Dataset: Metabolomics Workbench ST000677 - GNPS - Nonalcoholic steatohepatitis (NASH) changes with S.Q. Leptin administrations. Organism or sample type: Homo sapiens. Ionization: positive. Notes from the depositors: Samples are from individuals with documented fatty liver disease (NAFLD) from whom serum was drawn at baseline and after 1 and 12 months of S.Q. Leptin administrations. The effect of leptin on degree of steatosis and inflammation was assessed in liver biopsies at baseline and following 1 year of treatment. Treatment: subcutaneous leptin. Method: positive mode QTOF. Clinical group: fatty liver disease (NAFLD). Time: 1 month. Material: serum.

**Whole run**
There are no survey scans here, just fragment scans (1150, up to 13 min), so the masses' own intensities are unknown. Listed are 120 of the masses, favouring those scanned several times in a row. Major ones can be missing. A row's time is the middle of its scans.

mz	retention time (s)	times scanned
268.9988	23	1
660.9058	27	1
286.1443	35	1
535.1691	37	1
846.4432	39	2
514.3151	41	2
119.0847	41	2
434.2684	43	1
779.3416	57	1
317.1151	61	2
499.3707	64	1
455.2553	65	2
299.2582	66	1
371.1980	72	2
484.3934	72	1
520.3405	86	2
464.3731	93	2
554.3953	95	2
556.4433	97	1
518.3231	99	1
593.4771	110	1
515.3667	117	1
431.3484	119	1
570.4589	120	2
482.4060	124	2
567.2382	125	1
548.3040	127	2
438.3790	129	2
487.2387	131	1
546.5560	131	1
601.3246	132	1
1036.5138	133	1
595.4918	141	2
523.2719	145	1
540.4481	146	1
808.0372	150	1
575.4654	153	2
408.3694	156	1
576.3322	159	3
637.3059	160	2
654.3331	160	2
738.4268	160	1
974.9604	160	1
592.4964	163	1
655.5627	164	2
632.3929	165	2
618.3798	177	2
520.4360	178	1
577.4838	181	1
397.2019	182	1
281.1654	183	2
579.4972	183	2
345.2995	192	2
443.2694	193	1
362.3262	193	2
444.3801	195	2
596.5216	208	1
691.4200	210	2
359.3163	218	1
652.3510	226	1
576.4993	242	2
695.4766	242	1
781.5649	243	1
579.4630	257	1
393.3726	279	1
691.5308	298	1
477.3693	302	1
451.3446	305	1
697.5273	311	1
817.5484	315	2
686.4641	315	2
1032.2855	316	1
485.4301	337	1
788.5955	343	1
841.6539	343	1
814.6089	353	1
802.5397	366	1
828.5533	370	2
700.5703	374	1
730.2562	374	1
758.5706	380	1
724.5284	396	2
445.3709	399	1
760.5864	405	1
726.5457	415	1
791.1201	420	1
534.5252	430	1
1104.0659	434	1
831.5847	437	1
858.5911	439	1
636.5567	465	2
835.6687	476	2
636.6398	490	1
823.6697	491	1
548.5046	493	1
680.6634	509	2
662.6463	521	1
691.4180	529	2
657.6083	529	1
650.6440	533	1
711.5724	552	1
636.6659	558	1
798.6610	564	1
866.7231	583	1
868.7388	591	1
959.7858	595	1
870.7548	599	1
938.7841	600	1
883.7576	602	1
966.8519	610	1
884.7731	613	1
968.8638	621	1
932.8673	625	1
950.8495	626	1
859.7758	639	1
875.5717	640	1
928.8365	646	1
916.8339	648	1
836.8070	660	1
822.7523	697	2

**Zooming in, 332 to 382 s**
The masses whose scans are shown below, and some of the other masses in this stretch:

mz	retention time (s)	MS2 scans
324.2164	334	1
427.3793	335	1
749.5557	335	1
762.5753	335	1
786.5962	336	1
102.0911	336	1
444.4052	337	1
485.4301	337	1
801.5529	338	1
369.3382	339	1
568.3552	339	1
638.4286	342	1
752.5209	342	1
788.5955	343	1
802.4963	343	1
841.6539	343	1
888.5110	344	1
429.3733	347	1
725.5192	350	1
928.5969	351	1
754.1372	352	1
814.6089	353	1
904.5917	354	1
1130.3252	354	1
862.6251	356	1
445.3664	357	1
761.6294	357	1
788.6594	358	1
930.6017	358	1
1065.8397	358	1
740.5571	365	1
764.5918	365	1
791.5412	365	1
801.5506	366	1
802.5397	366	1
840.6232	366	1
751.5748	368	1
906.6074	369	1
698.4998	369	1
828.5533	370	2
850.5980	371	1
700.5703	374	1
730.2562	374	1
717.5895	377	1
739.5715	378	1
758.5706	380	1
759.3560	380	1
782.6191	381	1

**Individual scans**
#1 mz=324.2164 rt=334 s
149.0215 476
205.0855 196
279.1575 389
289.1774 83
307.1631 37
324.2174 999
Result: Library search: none. No formula scored well. Neutral losses: H2O + NH3 to 289.1774, C2H7N to 279.1575.

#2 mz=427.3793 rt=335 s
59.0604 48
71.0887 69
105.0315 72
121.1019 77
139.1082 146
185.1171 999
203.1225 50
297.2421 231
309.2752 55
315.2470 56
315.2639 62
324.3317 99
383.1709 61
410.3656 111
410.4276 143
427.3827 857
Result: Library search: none. Tentative formulas, best first: C26H51O4+, score 0.43. Low-mass fragments fit 121.1019 C9H13+.

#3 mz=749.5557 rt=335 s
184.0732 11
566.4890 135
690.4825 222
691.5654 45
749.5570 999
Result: C41H79N2NaO6P+; most likely C41H79N2O6P as [M+Na]+. No structure assigned. Estimated probability 0.99. Likely class: Sphingolipids.
Peak assignments: 690.4825 C38H70NNaO6P+ loss of C3H9N; 749.5570 C41H79N2NaO6P+ (precursor)

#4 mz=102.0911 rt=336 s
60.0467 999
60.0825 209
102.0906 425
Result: Best ion formula, uncertain: C5H12NO+.

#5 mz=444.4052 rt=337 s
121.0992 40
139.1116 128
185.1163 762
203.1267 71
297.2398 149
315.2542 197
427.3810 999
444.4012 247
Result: The ion is C26H54NO4+. This ion alone may not settle the call.

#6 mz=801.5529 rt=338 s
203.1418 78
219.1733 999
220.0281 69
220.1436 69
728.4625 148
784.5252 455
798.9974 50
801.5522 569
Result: Tentatively Irganox 3114, CC(C)(C)c1cc(Cn2c(=O)n(Cc3cc(C(C)(C)C)c(O)c(C(C)(C)C)c3)c(=O)n(Cc3cc(C(C)(C)C)c(O)c(C(C)(C)C)c3)c2=O)cc(C(C)(C)C)c1O (C48H69N3O6, [M+NH4]+). Estimated probability 0.66. Likely class: Benzene and substituted derivatives.
Peak assignments: 203.1418 C14H19O+; 219.1733 C15H23O+; 220.1436 C12H18N3O+; 728.4625 C44H62N3O6+ loss of C4H11N; 784.5252 C48H70N3O6+ loss of NH3; 801.5522 C48H73N4O6+ (precursor)
Chance of each structure for C48H69N3O6 [M+NH4]+: Irganox 3114, CC(C)(C)c1cc(Cn2c(=O)n(Cc3cc(C(C)(C)C)c(O)c(C(C)(C)C)c3)c(=O)n(Cc3cc(C(C)(C)C)c(O)c(C(C)(C)C)c3)c2=O)cc(C(C)(C)C)c1O: 66%; not listed: 34%

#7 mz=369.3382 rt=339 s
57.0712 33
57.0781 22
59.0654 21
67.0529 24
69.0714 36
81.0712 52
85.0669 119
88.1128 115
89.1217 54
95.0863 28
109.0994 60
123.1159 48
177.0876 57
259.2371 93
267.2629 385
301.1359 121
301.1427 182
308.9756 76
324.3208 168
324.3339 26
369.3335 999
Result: The ion is C23H45O3+. This scan alone may not settle the call.

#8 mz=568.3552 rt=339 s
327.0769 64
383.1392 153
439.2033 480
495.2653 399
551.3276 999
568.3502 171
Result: C34H51NO4P+; most likely C34H47O4P as [M+NH4]+. No structure assigned. Estimated probability 0.90.
Peak assignments: 327.0769 C18H16O4P+; 383.1392 C22H24O4P+; 439.2033 C26H32O4P+; 495.2653 C30H40O4P+ loss of C4H11N; 551.3276 C34H48O4P+ loss of NH3; 568.3502 C34H51NO4P+ (precursor)
Chance of each structure for C34H47O4P [M+NH4]+: bis(2,4-ditert-butylphenyl) phenyl phosphate, CC(C)(C)c1ccc(OP(=O)(Oc2ccccc2)Oc2ccc(C(C)(C)C)cc2C(C)(C)C)c(C(C)(C)C)c1: 22%; CC(C)(C)c1ccc(OP(=O)(Oc2ccc(C(C)(C)C)cc2)Oc2ccc(C(C)(C)C)cc2C(C)(C)C)cc1 (in silico): 12%; not listed: 66%

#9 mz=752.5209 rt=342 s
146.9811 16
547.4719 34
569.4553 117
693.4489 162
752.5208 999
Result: C40H76NNaO8P+; most likely C40H76NO8P as [M+Na]+. No structure assigned. Estimated probability 0.98. Likely class: Glycerophospholipids.
Peak assignments: 146.9811 C2H5NaO4P+; 693.4489 C37H67NaO8P+ loss of C3H9N; 752.5208 C40H76NNaO8P+ (precursor)

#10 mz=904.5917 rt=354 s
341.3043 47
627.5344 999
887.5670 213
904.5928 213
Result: C47H87NO13P+; most likely C47H83O13P as [M+NH4]+. No structure assigned. Estimated probability 0.99. Likely class: Glycerophospholipids.
Peak assignments: 341.3043 C21H41O3+; 627.5344 C41H71O4+; 887.5670 C47H84O13P+ loss of NH3; 904.5928 C47H87NO13P+ (precursor)

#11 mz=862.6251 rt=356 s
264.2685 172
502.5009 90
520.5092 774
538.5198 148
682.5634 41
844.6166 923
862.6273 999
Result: A weak lead: Hex2Cer 34:1;O2, C46H87NO13, [M+H]+. Estimated probability 0.67.
Peak assignments: 264.2685 C18H34N+; 520.5092 C34H66NO2+; 538.5198 C34H68NO3+; 682.5634 C40H76NO7+; 844.6166 C46H86NO12+ loss of H2O; 862.6273 C46H88NO13+ (precursor)

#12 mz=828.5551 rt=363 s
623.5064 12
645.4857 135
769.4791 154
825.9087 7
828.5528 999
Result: C46H80NNaO8P+; most likely C46H80NO8P as [M+Na]+. No structure assigned. Estimated probability 0.92. Likely class: Glycerophospholipids.
Peak assignments: 769.4791 C43H71NaO8P+ loss of C3H9N; 828.5528 C46H80NNaO8P+ (precursor)

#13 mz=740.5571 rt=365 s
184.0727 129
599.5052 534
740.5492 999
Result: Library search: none. Tentative formulas, best first: C42H79NO7P+, score 0.29.

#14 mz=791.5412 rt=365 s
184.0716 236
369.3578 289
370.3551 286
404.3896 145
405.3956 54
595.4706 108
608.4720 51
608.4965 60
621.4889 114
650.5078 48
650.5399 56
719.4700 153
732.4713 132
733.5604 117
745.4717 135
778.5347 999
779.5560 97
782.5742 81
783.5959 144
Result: Best ion formula, uncertain: C43H78NNaO8P+.

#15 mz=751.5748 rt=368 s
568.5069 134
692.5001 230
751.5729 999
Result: Lipid SM 36:2;O2 (C41H81N2O6P, [M+Na]+); chains and positions are not fixed. Estimated probability 0.96.
Peak assignments: 692.5001 C38H72NNaO6P+ loss of C3H9N; 751.5729 C41H81N2NaO6P+ (precursor)

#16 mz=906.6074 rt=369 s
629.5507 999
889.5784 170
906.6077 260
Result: A weak lead: PI 38:3, C47H85O13P, [M+NH4]+. Estimated probability 0.50.
Peak assignments: 629.5507 C41H73O4+; 889.5784 C47H86O13P+ loss of NH3; 906.6077 C47H89NO13P+ (precursor)

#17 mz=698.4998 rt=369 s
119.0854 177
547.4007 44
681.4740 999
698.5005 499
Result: Best ion formula, uncertain: C42H68NO7+. Estimated probability 0.58.
Peak assignments: 119.0854 C9H11+; 681.4740 C42H65O7+ loss of NH3; 698.5005 C42H68NO7+ (precursor)
Chance of each structure for C42H64O7 [M+NH4]+: CCCCCCCCCCCCCCCCCC(=O)OCC(O)C1OC(c2ccc(C)c(C)c2)OC2COC(c3ccc(C)c(C)c3)OC21: 14%; not listed: 86%

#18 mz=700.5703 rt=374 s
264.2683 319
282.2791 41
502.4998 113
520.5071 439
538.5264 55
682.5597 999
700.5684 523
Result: [M+H]+ of HexCer 18:1;O2/16:0, C40H77NO8 (rule-based lipid annotation). Double-bond positions are not determined.
Peak assignments: 264.2683 C18H34N+; 282.2791 C18H36NO+; 502.4998 C34H64NO+; 520.5071 C34H66NO2+; 682.5597 C40H76NO7+ loss of H2O; 700.5684 C40H78NO8+ (precursor)

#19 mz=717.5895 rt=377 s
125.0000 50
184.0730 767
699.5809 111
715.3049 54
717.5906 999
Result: Level 3: SM 35:1;O2 | C40H81N2O6P | [M+H]+. Only the total of carbons and double bonds is known.
Peak assignments: 125.0000 C2H6O4P+; 184.0730 C5H15NO4P+; 699.5809 C40H80N2O5P+ loss of H2O; 717.5906 C40H82N2O6P+ (precursor)

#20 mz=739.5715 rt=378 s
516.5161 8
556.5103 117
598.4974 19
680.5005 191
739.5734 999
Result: Elutes with scan 19, and the two masses fit one molecule, C40H81N2O6P, as [M+H]+ there and [M+Na]+ here. That would make the ion C40H81N2NaO6P+.
Peak assignments: 516.5161 C35H66NO+; 680.5005 C37H72NNaO6P+ loss of C3H9N; 739.5734 C40H81N2NaO6P+ (precursor)

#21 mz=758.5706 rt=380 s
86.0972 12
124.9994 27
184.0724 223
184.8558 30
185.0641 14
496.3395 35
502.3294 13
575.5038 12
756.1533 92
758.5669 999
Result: Fragments are those of a phosphatidylcholine. Mass fits PC 34:2, C42H80NO8P, as [M+H]+. Only the total of carbons and double bonds is known.
Peak assignments: 86.0972 C5H12N+; 124.9994 C2H6O4P+; 184.0724 C5H15NO4P+; 496.3395 C24H51NO7P+; 502.3294 C26H49NO6P+; 575.5038 C37H67O4+; 758.5669 C42H81NO8P+ (precursor)

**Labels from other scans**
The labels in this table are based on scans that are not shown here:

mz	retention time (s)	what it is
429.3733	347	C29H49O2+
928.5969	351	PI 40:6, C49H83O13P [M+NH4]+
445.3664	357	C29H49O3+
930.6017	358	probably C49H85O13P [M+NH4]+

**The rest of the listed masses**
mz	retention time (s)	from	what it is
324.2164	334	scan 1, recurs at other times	not assigned (perhaps background, or a peak's tail)
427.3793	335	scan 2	not assigned
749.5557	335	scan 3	probably C41H79N2O6P [M+Na]+
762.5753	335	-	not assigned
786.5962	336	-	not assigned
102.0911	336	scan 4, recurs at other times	tentatively C5H12NO+ (perhaps background, or a peak's tail)
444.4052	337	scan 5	probably C26H54NO4+
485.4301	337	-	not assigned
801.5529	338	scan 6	tentatively Irganox 3114, C48H69N3O6 [M+NH4]+, usually a lab contaminant
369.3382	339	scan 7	probably C23H45O3+
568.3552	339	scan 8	probably C34H47O4P [M+NH4]+
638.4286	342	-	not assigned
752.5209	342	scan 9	probably C40H76NO8P [M+Na]+
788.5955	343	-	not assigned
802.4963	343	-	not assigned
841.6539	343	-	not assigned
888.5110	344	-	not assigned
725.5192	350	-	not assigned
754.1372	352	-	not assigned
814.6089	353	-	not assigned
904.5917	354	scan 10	probably C47H83O13P [M+NH4]+
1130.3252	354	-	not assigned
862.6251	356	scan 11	tentatively Hex2Cer 34:1;O2, C46H87NO13 [M+H]+
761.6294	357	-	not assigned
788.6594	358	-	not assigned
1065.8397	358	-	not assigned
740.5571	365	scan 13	not assigned
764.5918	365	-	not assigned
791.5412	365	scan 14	perhaps an isotope peak of C43H78NNaO8P+
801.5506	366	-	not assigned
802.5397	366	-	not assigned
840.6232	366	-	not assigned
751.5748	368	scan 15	SM 36:2;O2, C41H81N2O6P [M+Na]+
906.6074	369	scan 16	tentatively PI 38:3, C47H85O13P [M+NH4]+
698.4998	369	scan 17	tentatively C42H68NO7+
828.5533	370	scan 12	probably C46H80NO8P [M+Na]+
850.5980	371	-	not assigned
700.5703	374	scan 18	HexCer 18:1;O2/16:0, C40H77NO8 [M+H]+
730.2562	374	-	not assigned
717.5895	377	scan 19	SM 35:1;O2, C40H81N2O6P [M+H]+
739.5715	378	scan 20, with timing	probably [M+Na]+ of the molecule that gives 717.5895 (SM 35:1;O2)
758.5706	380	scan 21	PC 34:2, C42H80NO8P [M+H]+
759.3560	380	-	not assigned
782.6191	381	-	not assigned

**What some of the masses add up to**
- At 377 s, 2 masses probably come from one molecule, SM 35:1;O2 (C40H81N2O6P): 717.5895 [M+H]+ and 739.5715 [M+Na]+.